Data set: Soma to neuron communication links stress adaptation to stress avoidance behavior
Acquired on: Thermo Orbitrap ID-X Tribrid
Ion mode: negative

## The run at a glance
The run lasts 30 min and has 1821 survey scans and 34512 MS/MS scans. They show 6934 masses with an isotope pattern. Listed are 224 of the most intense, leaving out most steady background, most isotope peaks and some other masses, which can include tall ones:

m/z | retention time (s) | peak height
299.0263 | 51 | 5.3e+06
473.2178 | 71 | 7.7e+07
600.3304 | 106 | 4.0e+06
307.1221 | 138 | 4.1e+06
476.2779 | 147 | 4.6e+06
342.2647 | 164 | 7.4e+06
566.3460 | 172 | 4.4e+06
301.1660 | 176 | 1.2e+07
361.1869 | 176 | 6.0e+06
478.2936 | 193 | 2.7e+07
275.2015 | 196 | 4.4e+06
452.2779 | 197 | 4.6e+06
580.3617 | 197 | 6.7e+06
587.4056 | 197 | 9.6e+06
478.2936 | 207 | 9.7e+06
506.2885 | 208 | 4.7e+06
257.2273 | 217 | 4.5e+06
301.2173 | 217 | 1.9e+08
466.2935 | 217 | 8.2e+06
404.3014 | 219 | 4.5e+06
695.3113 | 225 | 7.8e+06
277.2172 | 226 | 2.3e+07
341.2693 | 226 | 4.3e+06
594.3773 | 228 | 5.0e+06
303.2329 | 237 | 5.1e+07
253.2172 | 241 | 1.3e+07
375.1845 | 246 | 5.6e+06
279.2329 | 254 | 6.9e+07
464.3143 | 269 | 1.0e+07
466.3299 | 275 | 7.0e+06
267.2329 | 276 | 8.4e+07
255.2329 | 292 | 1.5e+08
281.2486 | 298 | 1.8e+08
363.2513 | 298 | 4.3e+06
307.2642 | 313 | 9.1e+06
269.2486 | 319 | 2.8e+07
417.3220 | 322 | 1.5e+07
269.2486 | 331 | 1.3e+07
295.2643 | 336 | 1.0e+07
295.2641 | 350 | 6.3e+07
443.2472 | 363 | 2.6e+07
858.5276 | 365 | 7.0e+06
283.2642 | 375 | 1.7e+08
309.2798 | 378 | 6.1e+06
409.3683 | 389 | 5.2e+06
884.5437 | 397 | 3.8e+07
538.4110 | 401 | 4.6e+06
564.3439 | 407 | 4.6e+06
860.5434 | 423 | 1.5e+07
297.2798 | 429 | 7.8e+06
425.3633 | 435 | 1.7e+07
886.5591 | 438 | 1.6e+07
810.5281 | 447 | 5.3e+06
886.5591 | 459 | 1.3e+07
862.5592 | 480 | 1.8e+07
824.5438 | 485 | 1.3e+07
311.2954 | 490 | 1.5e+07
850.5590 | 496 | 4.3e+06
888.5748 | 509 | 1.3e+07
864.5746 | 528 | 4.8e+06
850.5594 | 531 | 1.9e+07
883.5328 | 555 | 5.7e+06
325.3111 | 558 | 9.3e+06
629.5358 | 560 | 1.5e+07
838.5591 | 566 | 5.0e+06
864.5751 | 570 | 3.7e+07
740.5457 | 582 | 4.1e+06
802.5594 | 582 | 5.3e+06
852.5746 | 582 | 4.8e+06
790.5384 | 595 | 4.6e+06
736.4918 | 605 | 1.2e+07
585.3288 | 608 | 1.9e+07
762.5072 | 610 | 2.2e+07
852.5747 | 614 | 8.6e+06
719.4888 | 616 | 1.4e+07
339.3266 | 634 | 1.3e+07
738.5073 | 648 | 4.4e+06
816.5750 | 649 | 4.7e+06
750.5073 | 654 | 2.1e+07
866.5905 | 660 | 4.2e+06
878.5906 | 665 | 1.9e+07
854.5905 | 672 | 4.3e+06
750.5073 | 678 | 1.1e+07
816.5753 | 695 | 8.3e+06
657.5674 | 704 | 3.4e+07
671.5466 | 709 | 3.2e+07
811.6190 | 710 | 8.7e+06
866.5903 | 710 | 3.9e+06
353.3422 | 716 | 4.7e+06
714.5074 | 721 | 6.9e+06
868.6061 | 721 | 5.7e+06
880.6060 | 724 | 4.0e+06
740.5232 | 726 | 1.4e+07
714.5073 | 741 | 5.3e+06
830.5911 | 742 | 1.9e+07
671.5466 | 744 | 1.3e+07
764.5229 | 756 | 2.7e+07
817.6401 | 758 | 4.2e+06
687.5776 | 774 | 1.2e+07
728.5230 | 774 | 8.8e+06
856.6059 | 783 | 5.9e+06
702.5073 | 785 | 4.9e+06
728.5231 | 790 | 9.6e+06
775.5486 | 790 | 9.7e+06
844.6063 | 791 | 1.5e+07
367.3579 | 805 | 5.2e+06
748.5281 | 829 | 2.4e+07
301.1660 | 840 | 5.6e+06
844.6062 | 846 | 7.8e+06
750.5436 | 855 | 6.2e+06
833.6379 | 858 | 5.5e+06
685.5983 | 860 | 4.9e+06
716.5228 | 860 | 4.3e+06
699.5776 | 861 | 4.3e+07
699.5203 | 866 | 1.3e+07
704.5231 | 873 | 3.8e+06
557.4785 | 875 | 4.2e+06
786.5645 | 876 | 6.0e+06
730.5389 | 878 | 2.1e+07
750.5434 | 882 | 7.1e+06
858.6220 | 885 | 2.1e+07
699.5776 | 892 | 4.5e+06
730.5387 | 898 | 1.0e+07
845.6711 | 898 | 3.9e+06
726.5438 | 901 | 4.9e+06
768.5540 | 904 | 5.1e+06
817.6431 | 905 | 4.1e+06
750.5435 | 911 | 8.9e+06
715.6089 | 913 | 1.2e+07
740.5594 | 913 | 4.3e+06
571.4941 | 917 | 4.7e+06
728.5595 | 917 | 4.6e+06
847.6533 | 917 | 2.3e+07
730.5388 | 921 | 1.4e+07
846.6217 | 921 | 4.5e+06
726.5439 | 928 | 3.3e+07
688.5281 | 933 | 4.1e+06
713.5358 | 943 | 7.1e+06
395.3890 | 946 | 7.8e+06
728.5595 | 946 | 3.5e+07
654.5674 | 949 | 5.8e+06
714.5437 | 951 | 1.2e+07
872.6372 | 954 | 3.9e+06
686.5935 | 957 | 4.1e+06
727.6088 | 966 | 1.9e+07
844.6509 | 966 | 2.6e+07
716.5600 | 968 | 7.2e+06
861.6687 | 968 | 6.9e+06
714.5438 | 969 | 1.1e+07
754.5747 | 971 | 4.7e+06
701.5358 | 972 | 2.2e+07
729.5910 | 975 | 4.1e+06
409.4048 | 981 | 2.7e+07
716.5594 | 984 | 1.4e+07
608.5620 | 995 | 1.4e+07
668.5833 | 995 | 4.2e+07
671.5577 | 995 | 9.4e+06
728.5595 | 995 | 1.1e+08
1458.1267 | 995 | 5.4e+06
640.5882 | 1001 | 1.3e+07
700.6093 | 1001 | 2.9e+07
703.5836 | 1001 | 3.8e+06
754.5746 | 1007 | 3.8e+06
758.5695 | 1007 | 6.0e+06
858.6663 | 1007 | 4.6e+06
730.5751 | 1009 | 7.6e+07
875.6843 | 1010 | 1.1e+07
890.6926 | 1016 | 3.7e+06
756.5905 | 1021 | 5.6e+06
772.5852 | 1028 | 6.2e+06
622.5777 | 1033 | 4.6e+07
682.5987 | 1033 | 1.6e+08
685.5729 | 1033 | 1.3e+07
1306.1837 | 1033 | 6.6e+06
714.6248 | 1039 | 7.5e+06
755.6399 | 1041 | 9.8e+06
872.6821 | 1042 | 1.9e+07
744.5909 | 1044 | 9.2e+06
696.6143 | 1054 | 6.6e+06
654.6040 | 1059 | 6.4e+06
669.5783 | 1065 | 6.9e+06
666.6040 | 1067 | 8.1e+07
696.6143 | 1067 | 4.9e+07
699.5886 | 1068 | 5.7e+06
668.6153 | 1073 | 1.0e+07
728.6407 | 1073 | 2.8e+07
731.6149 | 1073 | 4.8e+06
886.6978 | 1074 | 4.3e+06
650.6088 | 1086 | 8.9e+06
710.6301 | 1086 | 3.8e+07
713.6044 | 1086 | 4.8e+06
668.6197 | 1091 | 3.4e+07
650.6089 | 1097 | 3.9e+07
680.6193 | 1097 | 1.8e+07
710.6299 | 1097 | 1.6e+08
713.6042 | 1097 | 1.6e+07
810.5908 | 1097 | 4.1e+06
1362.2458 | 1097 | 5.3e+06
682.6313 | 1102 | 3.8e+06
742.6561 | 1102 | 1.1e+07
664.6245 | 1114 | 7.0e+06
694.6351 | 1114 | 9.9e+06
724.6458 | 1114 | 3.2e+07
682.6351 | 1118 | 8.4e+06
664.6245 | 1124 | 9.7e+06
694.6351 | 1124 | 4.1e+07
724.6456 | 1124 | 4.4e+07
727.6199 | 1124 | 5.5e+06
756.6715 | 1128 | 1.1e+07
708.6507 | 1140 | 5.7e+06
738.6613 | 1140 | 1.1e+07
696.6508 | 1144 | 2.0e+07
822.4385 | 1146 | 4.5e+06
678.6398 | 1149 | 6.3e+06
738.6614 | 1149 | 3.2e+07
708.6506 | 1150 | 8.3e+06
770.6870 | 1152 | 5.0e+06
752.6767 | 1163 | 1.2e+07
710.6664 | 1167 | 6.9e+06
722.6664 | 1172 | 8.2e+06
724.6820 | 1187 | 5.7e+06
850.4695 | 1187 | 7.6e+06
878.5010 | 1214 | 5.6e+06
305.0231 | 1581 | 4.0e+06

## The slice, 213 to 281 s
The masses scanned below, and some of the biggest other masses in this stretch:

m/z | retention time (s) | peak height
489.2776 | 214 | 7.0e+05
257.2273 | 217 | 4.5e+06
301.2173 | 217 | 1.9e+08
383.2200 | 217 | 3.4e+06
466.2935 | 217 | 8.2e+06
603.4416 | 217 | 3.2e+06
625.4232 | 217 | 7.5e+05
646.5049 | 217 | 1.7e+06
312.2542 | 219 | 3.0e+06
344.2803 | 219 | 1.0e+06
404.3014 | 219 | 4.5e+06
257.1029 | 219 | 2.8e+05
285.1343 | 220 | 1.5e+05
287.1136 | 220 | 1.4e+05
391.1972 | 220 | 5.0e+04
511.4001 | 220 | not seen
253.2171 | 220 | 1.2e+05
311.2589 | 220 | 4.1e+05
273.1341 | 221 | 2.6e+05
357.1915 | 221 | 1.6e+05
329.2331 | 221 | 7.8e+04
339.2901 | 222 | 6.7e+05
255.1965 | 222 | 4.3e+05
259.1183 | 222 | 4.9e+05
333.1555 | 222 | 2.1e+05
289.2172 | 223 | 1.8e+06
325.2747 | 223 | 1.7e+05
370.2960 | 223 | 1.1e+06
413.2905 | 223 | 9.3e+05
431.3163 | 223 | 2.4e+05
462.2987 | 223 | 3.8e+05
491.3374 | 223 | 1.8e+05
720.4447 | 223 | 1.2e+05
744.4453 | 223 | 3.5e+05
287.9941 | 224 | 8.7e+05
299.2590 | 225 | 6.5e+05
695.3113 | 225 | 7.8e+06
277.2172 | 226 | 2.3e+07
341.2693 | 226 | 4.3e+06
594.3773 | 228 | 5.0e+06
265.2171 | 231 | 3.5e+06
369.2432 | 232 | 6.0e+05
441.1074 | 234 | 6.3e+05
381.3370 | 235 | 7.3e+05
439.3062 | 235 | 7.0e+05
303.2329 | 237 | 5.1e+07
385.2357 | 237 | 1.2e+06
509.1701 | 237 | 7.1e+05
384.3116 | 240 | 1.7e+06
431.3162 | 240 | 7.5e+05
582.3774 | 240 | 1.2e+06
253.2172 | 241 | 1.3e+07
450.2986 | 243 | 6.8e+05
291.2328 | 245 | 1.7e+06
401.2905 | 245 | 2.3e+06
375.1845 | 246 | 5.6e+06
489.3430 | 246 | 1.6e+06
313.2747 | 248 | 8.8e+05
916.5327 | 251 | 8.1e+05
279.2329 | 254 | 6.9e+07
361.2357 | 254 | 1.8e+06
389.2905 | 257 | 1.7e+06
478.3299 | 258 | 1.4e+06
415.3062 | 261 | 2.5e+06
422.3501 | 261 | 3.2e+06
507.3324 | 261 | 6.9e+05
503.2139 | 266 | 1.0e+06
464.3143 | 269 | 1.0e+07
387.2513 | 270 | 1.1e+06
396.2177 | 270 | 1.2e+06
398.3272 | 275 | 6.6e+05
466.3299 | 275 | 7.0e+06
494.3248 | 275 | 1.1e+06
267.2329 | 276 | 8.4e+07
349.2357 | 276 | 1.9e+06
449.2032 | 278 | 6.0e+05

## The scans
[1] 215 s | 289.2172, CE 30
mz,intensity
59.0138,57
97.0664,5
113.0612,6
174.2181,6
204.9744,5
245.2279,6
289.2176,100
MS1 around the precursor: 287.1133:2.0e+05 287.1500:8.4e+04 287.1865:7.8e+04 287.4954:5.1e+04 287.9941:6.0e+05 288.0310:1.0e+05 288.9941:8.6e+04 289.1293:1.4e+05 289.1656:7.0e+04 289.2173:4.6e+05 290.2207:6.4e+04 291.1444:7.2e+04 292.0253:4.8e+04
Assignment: Best ion formula, uncertain: C19H29O2-.
Peak formulas, by exact mass:
  59.0138 C2H3O2-
  97.0664 C6H9O- (C13H20O lost)
  113.0612 C6H9O2- (C13H20 lost)
  245.2279 C18H29- (CO2 lost)
  289.2176 C19H29O2- (precursor)

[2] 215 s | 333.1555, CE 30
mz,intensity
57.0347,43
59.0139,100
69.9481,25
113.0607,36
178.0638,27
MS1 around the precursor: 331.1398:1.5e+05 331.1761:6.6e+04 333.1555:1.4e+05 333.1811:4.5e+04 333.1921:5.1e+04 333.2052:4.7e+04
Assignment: Best ion formula, uncertain: C15H25O8-. This scan alone may not settle the call. The spectrum may be mixed.
Peak formulas, by exact mass:
  57.0347 C3H5O-
  59.0139 C2H3O2-
  113.0607 C6H9O2-
  178.0638 C10H10O3-•

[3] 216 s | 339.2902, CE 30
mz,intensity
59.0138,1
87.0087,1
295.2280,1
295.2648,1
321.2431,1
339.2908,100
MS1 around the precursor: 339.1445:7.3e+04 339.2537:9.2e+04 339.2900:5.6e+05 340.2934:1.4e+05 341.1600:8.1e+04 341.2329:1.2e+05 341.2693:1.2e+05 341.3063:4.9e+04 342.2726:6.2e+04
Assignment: Ion formula C21H39O3-; adduct and structure open.
Peak formulas, by exact mass:
  59.0138 C2H3O2-
  87.0087 C3H3O3-
  295.2280 C18H31O3- (C3H8 lost)
  295.2648 C19H35O2- (C2H4O lost)
  339.2908 C21H39O3- (precursor)

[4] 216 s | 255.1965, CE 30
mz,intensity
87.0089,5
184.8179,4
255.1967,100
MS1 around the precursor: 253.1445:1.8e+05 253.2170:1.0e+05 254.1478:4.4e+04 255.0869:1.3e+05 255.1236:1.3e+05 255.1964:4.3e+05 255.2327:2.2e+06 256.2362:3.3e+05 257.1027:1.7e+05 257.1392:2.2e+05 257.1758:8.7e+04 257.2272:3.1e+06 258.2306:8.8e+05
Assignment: Ion formula C15H27O3-; adduct and structure open. This scan alone may not settle the call. The spectrum may be mixed.
Peak formulas, by exact mass:
  87.0089 C3H3O3- (C12H24 lost)
  255.1967 C15H27O3- (precursor)

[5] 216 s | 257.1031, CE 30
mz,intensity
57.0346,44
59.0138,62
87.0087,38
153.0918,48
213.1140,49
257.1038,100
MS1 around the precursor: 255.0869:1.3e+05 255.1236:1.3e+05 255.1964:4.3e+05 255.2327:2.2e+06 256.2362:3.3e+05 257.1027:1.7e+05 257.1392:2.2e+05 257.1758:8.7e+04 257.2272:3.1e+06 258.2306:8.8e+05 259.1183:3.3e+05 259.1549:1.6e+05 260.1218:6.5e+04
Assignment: Ion formula C12H17O6-; adduct and structure open.
Peak formulas, by exact mass:
  57.0346 C3H5O-
  59.0138 C2H3O2- (C10H14O4 lost)
  87.0087 C3H3O3- (C9H14O3 lost)
  153.0918 C9H13O2- (C3H4O4 lost)
  213.1140 C11H17O4- (CO2 lost)
  257.1038 C12H17O6- (precursor)

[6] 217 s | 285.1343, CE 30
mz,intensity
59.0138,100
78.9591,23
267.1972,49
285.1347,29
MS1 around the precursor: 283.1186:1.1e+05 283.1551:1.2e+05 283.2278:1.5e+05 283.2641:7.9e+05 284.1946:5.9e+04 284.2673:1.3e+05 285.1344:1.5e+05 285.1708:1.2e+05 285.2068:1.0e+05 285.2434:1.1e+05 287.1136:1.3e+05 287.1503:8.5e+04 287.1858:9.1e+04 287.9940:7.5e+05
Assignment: Best ion formula, uncertain: C14H21O6-. The spectrum may be mixed.
Peak formulas, by exact mass:
  59.0138 C2H3O2-
  285.1347 C14H21O6- (precursor)

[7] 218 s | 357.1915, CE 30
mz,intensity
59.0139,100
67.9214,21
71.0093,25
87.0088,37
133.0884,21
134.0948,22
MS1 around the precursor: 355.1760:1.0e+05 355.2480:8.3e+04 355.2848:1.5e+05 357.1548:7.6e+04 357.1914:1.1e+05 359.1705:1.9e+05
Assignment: Best ion formula, uncertain: C18H29O7-.
Peak formulas, by exact mass:
  59.0139 C2H3O2-
  87.0088 C3H3O3-

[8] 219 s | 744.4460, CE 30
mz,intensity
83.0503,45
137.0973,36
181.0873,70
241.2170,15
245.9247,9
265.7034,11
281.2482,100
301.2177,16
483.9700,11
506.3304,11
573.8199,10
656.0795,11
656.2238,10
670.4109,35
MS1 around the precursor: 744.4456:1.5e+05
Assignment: Best ion formula, uncertain: C38H67NO11P-.
Peak formulas, by exact mass:
  83.0503 C5H7O-
  137.0973 C9H13O-
  181.0873 C10H13O3-
  241.2170 C15H29O2-
  281.2482 C18H33O2-
  301.2177 C20H29O2-
  670.4109 C35H61NO9P- (C3H6O2 lost)

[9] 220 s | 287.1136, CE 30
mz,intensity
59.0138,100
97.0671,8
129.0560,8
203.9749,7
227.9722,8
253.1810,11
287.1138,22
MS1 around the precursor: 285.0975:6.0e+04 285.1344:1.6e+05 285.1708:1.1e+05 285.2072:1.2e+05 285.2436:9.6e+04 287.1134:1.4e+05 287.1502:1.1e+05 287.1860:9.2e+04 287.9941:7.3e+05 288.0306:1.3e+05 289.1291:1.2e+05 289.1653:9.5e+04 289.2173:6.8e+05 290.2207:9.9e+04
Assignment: Best ion formula, uncertain: C13H19O7-. The spectrum may be mixed.
Peak formulas, by exact mass:
  59.0138 C2H3O2-
  129.0560 C6H9O3- (C7H10O4 lost)
  287.1138 C13H19O7- (precursor)

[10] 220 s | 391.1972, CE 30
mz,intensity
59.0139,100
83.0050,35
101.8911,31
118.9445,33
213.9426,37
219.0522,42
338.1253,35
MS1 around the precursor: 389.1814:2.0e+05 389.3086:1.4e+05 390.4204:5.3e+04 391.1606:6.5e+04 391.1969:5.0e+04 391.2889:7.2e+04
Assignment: Best ion formula, uncertain: C18H31O9-. This scan alone may not settle the call. The spectrum may be mixed.

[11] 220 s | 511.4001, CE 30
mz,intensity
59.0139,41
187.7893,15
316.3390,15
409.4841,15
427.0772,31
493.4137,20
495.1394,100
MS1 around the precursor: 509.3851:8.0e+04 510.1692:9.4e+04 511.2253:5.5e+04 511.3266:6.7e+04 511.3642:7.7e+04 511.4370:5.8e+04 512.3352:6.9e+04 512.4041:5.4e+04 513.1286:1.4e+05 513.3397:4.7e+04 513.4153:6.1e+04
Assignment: Best ion formula, uncertain: C30H55O6-. This scan alone may not settle the call. Much of the strong signal is not assigned to this ion.

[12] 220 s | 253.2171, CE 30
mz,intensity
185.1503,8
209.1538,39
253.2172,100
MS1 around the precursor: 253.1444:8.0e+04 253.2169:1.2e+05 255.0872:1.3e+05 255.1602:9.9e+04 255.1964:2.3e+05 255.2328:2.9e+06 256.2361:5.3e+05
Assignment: Likely formula C16H30O2 ([M-H]-, ion C16H29O2-). This scan alone may not settle the call.
Peak formulas, by exact mass:
  209.1538 C13H21O2- (C3H8 lost)
  253.2172 C16H29O2- (precursor)

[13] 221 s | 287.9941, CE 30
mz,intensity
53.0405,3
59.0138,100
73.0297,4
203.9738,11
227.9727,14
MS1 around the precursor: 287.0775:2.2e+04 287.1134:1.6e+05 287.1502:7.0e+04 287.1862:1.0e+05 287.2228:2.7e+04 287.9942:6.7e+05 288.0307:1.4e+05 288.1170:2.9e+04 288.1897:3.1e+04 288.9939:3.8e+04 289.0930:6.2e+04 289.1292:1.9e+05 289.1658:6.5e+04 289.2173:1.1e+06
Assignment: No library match. Formula candidates: C8H8N3O5P2- 0.29. Losses from the precursor: C2H4O2 to 227.9727.

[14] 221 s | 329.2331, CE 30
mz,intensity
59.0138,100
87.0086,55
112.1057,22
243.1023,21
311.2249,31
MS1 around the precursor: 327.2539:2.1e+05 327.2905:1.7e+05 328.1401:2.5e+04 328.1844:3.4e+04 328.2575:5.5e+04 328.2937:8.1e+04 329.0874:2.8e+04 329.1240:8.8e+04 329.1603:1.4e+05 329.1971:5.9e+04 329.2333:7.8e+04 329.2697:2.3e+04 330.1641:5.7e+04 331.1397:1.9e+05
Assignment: Ion formula C18H33O5-; adduct and structure open.
Peak formulas, by exact mass:
  59.0138 C2H3O2-
  87.0086 C3H3O3-

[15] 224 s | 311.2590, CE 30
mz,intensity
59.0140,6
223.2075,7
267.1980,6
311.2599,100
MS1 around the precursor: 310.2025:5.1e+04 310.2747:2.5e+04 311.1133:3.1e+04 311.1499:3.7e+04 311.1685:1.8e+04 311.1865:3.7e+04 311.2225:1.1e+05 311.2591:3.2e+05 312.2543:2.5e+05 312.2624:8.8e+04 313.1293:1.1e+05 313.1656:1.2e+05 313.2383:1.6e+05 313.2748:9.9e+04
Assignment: Ion formula C19H35O3-; adduct and structure open.
Peak formulas, by exact mass:
  59.0140 C2H3O2-
  223.2075 C15H27O- (C4H8O2 lost)
  311.2599 C19H35O3- (precursor)

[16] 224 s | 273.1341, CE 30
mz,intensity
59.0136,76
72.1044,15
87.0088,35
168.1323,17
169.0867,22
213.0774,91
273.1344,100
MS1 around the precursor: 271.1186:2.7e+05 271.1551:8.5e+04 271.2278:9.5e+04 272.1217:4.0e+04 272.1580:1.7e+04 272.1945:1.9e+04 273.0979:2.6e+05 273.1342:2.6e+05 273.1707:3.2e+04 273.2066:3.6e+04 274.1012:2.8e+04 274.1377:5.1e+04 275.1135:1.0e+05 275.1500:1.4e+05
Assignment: Ion formula C13H21O6-; adduct and structure open.
Peak formulas, by exact mass:
  59.0136 C2H3O2-
  87.0088 C3H3O3- (C10H18O3 lost)
  169.0867 C9H13O3- (C4H8O3 lost)
  213.0774 C10H13O5- (C3H8O lost)
  273.1344 C13H21O6- (precursor)

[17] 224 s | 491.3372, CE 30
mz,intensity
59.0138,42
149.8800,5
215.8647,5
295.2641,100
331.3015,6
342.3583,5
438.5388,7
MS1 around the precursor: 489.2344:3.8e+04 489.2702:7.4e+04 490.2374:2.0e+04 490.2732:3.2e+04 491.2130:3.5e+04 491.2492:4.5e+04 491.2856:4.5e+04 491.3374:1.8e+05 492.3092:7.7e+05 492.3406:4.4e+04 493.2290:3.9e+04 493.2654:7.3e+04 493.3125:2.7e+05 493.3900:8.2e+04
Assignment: Best ion formula, uncertain: C29H47O6-. This ion alone may not settle the call.
Peak formulas, by exact mass:
  59.0138 C2H3O2-
  295.2641 C19H35O2- (C10H12O4 lost)
  331.3015 C23H39O- (C6H8O5 lost)

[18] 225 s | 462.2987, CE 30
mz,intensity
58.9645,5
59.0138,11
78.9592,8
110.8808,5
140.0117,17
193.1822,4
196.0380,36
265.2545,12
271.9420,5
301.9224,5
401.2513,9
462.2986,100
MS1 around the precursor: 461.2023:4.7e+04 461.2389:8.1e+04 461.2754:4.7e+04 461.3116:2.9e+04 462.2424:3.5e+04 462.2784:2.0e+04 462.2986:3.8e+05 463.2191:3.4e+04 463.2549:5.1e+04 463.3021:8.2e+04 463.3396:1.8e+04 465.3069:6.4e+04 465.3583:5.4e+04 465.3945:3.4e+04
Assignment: Ion formula C23H45NO6P-; adduct and structure open.
Peak formulas, by exact mass:
  59.0138 C2H3O2-
  78.9592 O3P-
  140.0117 C2H7NO4P-
  196.0380 C5H11NO5P-
  265.2545 C18H33O- (C5H12NO5P lost)
  462.2986 C23H45NO6P- (precursor)

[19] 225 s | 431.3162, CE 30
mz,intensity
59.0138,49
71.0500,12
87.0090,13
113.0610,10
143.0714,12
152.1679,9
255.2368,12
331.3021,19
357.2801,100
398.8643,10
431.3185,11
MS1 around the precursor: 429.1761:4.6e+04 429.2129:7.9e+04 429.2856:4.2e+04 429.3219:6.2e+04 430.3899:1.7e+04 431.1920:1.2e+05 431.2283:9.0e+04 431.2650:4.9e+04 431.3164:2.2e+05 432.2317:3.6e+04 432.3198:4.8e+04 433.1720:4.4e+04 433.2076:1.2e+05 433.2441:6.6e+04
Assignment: Ion formula C27H43O4-; adduct and structure open.
Peak formulas, by exact mass:
  59.0138 C2H3O2-
  71.0500 C4H7O-
  87.0090 C3H3O3-
  113.0610 C6H9O2-
  143.0714 C7H11O3-
  357.2801 C24H37O2- (C3H6O2 lost)
  431.3185 C27H43O4- (precursor)

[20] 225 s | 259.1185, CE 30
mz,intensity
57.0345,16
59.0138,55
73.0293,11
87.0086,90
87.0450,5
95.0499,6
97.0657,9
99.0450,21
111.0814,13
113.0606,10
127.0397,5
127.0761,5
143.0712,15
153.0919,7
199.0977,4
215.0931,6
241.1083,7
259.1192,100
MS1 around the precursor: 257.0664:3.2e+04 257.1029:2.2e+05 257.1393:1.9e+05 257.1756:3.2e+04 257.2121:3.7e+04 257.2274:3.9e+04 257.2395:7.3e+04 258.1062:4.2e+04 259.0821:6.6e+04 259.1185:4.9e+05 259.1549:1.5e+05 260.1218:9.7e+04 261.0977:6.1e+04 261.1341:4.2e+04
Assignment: Ion formula C12H19O6-; adduct and structure open.
Peak formulas, by exact mass:
  57.0345 C3H5O-
  59.0138 C2H3O2-
  73.0293 C3H5O2- (C9H14O4 lost)
  87.0086 C3H3O3- (C9H16O3 lost)
  87.0450 C4H7O2- (C8H12O4 lost)
  95.0499 C6H7O- (C6H12O5 lost)
  97.0657 C6H9O- (C6H10O5 lost)
  99.0450 C5H7O2- (C7H12O4 lost)
  111.0814 C7H11O- (C5H8O5 lost)
  113.0606 C6H9O2- (C6H10O4 lost)
  127.0397 C6H7O3- (C6H12O3 lost)
  127.0761 C7H11O2- (C5H8O4 lost)
  143.0712 C7H11O3- (C5H8O3 lost)
  153.0919 C9H13O2- (C3H6O4 lost)
  199.0977 C10H15O4- (C2H4O2 lost)
  215.0931 C10H15O5- (C2H4O lost)
  241.1083 C12H17O5- (H2O lost)
  259.1192 C12H19O6- (precursor)

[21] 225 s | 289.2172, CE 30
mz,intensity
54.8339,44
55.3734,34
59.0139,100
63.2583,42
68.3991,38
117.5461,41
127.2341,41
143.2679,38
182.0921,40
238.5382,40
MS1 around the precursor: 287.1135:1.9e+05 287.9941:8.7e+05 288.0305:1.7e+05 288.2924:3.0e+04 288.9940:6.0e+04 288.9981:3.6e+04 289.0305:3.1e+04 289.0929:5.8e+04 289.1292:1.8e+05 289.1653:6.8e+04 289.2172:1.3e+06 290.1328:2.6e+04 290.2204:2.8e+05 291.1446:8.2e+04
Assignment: Best ion formula, uncertain: C19H29O2-. This scan alone may not settle the call. Much of the strong signal is not assigned to this ion.

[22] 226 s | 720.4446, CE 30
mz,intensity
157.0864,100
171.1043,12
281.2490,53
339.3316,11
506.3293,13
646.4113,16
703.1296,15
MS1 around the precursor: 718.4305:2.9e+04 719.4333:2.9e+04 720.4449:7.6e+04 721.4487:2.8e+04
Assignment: A weak lead: PC 26:2;O, C34H64NO9P, [M+CH3COO]-.
Peak formulas, by exact mass:
  157.0864 C8H13O3-
  281.2490 C18H33O2-

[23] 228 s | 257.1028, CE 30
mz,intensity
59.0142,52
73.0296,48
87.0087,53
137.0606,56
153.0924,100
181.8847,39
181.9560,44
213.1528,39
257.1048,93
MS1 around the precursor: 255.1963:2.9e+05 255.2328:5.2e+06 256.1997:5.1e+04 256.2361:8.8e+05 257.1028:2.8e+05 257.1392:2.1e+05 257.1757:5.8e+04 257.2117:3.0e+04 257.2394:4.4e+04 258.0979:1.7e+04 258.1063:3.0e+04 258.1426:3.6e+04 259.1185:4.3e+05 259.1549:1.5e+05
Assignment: Ion formula C12H17O6-; adduct and structure open.
Peak formulas, by exact mass:
  59.0142 C2H3O2- (C10H14O4 lost)
  73.0296 C3H5O2- (C9H12O4 lost)
  87.0087 C3H3O3- (C9H14O3 lost)
  137.0606 C8H9O2- (C4H8O4 lost)
  153.0924 C9H13O2- (C3H4O4 lost)
  257.1048 C12H17O6- (precursor)

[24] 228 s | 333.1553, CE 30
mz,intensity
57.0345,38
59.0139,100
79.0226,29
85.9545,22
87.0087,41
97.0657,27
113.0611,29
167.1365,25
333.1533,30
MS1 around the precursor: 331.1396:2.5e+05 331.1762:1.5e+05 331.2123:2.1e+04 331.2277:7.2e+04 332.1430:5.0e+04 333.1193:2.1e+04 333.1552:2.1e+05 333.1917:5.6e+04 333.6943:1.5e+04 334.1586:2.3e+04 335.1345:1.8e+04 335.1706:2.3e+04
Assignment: Ion formula C15H25O8-; adduct and structure open.
Peak formulas, by exact mass:
  57.0345 C3H5O-
  59.0139 C2H3O2-
  87.0087 C3H3O3-
  97.0657 C6H9O-
  113.0611 C6H9O2-
  333.1533 C15H25O8- (precursor)

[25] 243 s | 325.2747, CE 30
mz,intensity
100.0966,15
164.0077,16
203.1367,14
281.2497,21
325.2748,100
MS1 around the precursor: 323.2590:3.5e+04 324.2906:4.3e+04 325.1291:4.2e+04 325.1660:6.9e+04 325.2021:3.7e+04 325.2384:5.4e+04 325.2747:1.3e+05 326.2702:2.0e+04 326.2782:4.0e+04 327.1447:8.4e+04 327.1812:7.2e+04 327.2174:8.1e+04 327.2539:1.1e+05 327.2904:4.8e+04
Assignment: Best ion formula, uncertain: C20H37O3-. The spectrum may be mixed.

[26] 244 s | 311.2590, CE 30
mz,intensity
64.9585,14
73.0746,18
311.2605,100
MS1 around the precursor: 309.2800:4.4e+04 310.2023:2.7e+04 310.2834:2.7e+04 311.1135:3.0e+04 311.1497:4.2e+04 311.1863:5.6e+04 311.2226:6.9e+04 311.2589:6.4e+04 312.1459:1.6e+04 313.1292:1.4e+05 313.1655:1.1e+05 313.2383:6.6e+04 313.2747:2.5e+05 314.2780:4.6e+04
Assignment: Best ion formula, uncertain: C19H35O3-. This scan alone may not settle the call. The spectrum may be mixed.

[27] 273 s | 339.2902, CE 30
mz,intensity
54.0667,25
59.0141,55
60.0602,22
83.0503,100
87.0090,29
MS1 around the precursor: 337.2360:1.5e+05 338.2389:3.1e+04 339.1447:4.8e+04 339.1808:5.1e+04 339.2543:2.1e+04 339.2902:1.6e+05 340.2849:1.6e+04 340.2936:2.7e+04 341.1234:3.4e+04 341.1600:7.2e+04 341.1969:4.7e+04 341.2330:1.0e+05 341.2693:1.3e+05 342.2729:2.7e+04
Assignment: Ion formula C21H39O3-; adduct and structure open.
Peak formulas, by exact mass:
  59.0141 C2H3O2-
  83.0503 C5H7O-
  87.0090 C3H3O3-

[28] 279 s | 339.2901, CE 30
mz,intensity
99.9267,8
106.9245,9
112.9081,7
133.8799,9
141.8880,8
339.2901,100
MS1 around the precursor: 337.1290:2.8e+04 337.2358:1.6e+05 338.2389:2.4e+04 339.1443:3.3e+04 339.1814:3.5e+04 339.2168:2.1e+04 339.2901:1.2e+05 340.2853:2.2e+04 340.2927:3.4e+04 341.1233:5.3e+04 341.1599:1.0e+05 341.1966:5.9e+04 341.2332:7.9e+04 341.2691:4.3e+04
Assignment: Best ion formula, uncertain: C21H39O3-. This scan alone may not settle the call.

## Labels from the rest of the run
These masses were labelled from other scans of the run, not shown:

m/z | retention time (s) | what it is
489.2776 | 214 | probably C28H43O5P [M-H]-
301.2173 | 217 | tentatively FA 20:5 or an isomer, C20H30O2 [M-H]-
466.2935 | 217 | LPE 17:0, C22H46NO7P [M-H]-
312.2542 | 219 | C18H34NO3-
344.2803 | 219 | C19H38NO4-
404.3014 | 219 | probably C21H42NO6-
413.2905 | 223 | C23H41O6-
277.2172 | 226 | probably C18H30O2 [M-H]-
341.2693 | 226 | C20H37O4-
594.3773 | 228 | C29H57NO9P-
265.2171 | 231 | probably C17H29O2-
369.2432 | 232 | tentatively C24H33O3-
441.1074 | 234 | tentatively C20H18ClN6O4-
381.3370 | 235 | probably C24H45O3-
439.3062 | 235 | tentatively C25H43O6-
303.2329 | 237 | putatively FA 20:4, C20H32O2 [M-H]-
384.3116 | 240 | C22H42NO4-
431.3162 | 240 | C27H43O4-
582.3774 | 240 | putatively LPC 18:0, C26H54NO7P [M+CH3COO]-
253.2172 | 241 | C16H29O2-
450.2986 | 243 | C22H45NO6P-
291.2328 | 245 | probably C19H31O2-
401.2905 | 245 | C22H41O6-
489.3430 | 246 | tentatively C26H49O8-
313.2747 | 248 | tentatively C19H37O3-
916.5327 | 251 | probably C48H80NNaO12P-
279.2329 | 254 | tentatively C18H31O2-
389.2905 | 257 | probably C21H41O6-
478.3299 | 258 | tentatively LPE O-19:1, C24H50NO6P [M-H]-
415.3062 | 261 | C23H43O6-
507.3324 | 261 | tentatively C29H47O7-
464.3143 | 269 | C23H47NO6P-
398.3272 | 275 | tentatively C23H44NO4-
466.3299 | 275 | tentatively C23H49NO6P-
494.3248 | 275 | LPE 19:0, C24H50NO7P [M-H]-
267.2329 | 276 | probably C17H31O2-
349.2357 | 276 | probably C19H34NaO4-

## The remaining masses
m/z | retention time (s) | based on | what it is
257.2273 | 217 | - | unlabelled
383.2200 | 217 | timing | probably [M-H+CH3COONa]- of the molecule that gives 301.2173 (tentatively FA 20:5 or an isomer)
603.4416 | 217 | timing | probably [2M-H]- of the molecule that gives 301.2173 (tentatively FA 20:5 or an isomer)
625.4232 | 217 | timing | probably [2M+Na-2H]- of the molecule that gives 301.2173 (tentatively FA 20:5 or an isomer)
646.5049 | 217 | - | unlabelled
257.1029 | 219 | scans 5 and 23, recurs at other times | C12H17O6- (perhaps background, or a peak's tail)
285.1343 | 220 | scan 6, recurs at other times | tentatively C14H21O6- (the spectrum may be mixed) (perhaps background, or a peak's tail)
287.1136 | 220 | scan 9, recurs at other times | tentatively C13H19O7- (the spectrum may be mixed) (perhaps background, or a peak's tail)
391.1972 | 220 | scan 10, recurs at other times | tentatively C18H31O9- (the spectrum may be mixed) (perhaps background, or a peak's tail)
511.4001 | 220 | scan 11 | tentatively C30H55O6- (the spectrum may be mixed) (not in the survey scan, so doubtful)
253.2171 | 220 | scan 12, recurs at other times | probably C16H30O2 [M-H]- (perhaps background, or a peak's tail)
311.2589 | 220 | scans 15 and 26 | C19H35O3-
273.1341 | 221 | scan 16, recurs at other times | C13H21O6- (perhaps background, or a peak's tail)
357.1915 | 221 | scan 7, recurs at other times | tentatively C18H29O7- (perhaps background, or a peak's tail)
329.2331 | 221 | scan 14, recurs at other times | C18H33O5- (perhaps background, or a peak's tail)
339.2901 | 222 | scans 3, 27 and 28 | C21H39O3-
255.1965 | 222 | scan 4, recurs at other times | probably C15H27O3- (the spectrum may be mixed) (perhaps background, or a peak's tail)
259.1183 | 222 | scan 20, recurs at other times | C12H19O6- (perhaps background, or a peak's tail)
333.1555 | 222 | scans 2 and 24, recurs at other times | tentatively C15H25O8- (the spectrum may be mixed) (perhaps background, or a peak's tail)
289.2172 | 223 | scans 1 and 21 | tentatively C19H29O2-
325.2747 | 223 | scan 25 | tentatively C20H37O3- (the spectrum may be mixed)
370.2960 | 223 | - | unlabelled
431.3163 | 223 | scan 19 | C27H43O4-
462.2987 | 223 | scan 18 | C23H45NO6P-
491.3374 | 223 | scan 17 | tentatively C29H47O6-
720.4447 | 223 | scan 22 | tentatively PC 26:2;O, C34H64NO9P [M+CH3COO]-
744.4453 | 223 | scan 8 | tentatively C38H67NO11P-
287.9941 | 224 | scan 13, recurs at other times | unlabelled (perhaps background, or a peak's tail)
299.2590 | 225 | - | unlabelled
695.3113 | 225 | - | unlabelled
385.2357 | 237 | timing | probably [M-H+CH3COONa]- of the molecule that gives 303.2329 (putatively FA 20:4)
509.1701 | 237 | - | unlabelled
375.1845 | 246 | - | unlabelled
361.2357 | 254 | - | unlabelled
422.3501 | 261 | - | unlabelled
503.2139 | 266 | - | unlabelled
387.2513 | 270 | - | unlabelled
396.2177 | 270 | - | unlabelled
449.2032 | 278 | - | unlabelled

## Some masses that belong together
- At 217 s, 4 masses probably come from one molecule, tentatively FA 20:5 or an isomer (C20H30O2): 301.2173 [M-H]-, 383.2200 [M-H+CH3COONa]-, 603.4416 [2M-H]- and 625.4232 [2M+Na-2H]-.
- At 237 s, 2 masses probably come from one molecule, putatively FA 20:4 (C20H32O2): 303.2329 [M-H]- and 385.2357 [M-H+CH3COONa]-.